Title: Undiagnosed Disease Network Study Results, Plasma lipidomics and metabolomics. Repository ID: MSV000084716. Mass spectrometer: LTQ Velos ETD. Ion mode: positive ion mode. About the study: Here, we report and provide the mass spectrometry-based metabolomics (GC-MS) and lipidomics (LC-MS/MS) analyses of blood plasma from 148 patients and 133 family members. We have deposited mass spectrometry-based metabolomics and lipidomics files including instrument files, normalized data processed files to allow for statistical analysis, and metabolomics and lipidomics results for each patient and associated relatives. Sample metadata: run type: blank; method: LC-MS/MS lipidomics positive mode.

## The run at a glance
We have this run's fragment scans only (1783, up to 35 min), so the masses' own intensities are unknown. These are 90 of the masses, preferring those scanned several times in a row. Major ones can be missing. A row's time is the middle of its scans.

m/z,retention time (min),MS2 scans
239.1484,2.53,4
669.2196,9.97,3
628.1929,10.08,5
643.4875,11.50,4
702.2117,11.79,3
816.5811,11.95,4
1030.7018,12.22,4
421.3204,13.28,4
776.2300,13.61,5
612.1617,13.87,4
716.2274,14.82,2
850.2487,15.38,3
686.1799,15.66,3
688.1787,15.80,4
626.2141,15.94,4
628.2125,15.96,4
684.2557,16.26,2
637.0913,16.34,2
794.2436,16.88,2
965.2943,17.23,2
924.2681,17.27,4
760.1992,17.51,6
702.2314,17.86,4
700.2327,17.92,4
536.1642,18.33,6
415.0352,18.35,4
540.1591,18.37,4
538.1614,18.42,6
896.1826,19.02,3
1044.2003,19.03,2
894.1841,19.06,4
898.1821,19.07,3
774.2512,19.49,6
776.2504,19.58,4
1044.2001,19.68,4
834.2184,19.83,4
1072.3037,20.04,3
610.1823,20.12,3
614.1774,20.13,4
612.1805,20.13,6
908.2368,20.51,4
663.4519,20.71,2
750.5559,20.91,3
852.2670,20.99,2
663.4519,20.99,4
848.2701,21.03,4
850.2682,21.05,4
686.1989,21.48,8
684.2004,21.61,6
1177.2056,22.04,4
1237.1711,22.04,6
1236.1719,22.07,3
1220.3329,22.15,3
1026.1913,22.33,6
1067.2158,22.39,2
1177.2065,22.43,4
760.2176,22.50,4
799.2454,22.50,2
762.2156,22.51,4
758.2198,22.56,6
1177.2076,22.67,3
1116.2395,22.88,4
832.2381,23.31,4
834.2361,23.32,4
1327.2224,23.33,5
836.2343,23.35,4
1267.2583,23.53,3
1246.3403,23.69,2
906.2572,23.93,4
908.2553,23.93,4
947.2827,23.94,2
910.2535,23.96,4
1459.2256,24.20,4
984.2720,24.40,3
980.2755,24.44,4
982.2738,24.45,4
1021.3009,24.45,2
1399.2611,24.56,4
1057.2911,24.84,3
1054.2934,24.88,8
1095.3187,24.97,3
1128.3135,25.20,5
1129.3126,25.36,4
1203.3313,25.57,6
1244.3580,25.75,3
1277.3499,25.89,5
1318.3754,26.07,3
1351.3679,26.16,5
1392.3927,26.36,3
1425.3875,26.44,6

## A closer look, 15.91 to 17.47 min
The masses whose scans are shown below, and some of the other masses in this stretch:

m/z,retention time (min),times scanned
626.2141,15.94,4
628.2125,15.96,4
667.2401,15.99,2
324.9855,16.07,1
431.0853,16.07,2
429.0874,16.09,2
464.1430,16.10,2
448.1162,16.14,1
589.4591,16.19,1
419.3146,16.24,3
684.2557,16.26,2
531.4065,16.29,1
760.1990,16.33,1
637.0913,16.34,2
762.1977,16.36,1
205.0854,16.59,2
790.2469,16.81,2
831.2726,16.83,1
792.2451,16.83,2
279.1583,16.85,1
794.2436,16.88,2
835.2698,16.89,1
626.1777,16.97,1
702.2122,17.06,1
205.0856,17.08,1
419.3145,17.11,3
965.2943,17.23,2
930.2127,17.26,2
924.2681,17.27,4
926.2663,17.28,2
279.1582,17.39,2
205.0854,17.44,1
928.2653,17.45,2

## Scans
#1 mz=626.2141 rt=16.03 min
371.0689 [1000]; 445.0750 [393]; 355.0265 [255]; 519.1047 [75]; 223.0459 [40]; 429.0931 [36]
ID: Reads as siloxane background ion. A better scan would help confirm this. (p = 0.93)

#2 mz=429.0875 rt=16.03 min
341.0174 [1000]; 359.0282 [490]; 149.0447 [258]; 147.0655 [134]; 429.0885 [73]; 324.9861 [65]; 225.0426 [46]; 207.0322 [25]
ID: Reads as siloxane background ion. (p = 0.95)

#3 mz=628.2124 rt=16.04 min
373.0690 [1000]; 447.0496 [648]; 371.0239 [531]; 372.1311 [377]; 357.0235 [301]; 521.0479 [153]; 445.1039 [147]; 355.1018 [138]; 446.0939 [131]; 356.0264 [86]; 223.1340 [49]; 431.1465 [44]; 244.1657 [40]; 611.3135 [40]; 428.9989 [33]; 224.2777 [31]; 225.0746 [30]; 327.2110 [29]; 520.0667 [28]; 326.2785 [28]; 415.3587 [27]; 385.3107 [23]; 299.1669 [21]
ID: Reads as siloxane background ion. A better scan would help confirm this. (p = 0.93)

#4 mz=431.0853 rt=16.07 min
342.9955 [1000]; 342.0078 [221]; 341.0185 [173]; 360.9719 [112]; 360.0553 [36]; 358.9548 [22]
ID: Reads as inorganic or metal-containing ion. A better scan would help confirm this. (p = 0.56)

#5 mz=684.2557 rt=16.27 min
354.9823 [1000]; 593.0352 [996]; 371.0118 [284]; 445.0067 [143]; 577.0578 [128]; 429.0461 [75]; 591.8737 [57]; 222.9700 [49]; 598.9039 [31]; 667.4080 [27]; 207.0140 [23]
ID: Reads as siloxane background ion. A better scan would help confirm this. (p = 0.93)

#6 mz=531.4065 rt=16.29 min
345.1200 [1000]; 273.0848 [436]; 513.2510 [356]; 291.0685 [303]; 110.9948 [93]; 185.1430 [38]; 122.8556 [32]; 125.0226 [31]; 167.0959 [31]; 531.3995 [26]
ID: Tentative composition C30H59O5S+. A better scan would help confirm this. Some main peaks are unassigned, so the spectrum may be mixed.

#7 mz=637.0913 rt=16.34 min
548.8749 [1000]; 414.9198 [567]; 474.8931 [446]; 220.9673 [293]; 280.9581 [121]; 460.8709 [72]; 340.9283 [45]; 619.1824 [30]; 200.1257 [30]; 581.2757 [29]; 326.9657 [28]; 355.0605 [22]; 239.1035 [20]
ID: Reads as siloxane background ion. A better scan would help confirm this. (p = 0.93)

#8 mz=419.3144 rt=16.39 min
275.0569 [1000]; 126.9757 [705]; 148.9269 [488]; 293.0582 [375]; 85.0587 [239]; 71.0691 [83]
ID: Ion formula C26H43O4+; adduct and structure open. A better scan would help confirm this. Some main peaks are unassigned, so the spectrum may be mixed.

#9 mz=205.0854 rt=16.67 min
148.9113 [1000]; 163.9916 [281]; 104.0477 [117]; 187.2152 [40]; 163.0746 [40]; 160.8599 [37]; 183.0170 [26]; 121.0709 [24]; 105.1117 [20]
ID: Tentative composition C12H13O3+. A better scan would help confirm this. Some main peaks are unassigned, so the spectrum may be mixed.

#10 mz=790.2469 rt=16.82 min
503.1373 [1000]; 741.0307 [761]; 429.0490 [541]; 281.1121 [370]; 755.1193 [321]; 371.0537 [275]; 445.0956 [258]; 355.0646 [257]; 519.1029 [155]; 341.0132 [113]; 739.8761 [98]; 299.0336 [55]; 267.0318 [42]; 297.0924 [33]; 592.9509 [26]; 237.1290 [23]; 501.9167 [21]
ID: Reads as siloxane background ion. A better scan would help confirm this. (p = 0.93)

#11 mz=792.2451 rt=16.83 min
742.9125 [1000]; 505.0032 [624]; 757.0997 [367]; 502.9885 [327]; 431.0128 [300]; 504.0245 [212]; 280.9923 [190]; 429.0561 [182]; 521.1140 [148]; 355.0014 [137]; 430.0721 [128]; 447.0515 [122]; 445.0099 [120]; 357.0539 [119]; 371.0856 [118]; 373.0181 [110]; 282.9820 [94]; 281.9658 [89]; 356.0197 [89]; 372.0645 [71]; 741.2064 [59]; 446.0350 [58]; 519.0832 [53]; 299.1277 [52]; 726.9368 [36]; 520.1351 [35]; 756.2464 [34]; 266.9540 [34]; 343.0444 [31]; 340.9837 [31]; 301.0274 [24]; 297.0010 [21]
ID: Reads as siloxane background ion. A better scan would help confirm this. (p = 0.93)

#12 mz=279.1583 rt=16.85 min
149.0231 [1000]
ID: Likely formula C16H22O4 ([M+H]+, ion C16H23O4+). (p = 0.82). Likely class: Benzene and substituted derivatives.
Peaks: m/z 149.0231 C8H5O3+ loss of C8H18O
Candidates for C16H22O4 [M+H]+, with the chance of each: Dibutyl phthalate, CCCCOC(=O)c1ccccc1C(=O)OCCCC, p=26% | Octyl hydrogen phthalate, CCCCCCCCOC(=O)c1ccccc1C(=O)O, p=7% | Diisobutyl phthalate, CC(C)COC(=O)c1ccccc1C(=O)OCC(C)C, p=7% | none of these, p=60%

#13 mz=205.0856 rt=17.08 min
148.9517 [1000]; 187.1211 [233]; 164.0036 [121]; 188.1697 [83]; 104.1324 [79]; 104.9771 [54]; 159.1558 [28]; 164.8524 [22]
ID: Ion formula C12H13O3+; adduct and structure open. A better scan would help confirm this. Some main peaks are unassigned, so the spectrum may be mixed.

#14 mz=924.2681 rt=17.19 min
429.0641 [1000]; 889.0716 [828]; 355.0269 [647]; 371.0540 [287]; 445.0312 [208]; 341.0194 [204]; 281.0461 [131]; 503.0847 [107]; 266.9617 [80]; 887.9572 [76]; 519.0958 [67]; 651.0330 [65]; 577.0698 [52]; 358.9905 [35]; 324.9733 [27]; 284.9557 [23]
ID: Reads as siloxane background ion. A better scan would help confirm this. (p = 0.93)

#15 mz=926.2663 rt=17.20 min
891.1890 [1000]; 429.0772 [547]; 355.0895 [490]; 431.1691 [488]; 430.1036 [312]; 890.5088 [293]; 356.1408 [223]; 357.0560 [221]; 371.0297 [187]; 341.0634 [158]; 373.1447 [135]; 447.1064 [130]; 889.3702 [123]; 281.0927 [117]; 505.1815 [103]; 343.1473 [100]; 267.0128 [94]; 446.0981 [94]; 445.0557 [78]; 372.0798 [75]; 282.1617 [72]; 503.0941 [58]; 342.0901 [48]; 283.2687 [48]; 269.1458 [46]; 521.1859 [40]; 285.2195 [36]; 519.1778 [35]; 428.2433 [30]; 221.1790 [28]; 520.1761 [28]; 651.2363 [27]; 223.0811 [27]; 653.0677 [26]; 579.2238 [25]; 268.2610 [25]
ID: Reads as siloxane background ion. A better scan would help confirm this. (p = 0.92)

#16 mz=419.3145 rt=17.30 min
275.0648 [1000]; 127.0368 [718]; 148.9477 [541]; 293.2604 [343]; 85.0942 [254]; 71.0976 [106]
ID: Tentative composition C26H43O4+. A better scan would help confirm this. Some main peaks are unassigned, so the spectrum may be mixed.

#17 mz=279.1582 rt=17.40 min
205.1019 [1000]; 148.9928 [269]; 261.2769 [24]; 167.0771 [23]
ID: Ion formula C16H23O4+; adduct and structure open. A better scan would help confirm this.

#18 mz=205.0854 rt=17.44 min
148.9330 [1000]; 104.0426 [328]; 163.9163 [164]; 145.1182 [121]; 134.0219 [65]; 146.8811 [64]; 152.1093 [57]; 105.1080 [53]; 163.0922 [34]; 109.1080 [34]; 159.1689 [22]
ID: Tentative composition C12H13O3+. A better scan would help confirm this. Some main peaks are unassigned, so the spectrum may be mixed.

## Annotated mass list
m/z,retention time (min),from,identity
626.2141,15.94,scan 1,probably a siloxane background ion
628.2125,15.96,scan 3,probably a siloxane background ion
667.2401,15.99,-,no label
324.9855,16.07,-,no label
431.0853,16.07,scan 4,probably an inorganic or metal-containing ion
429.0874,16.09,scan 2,probably a siloxane background ion
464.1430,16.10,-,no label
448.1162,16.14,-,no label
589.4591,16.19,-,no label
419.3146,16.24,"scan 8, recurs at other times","probably C26H43O4+ (the spectrum may be mixed) (perhaps background, or a peak's tail)"
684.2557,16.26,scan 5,probably a siloxane background ion
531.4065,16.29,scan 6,tentatively C30H59O5S+ (the spectrum may be mixed)
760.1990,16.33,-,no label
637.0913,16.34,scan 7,probably a siloxane background ion
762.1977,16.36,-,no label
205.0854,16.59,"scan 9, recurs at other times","tentatively C12H13O3+ (the spectrum may be mixed) (perhaps background, or a peak's tail)"
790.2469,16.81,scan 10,probably a siloxane background ion
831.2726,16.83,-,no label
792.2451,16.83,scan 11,probably a siloxane background ion
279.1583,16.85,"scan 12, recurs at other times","probably C16H22O4 [M+H]+ (perhaps background, or a peak's tail)"
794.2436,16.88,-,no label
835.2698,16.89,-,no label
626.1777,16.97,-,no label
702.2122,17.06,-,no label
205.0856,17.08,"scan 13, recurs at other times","probably C12H13O3+ (the spectrum may be mixed) (perhaps background, or a peak's tail)"
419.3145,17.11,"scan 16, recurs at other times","tentatively C26H43O4+ (the spectrum may be mixed) (perhaps background, or a peak's tail)"
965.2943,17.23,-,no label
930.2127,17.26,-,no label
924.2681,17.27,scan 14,probably a siloxane background ion
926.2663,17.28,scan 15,probably a siloxane background ion
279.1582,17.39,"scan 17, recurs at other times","probably C16H23O4+ (perhaps background, or a peak's tail)"
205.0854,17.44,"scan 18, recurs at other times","tentatively C12H13O3+ (the spectrum may be mixed) (perhaps background, or a peak's tail)"
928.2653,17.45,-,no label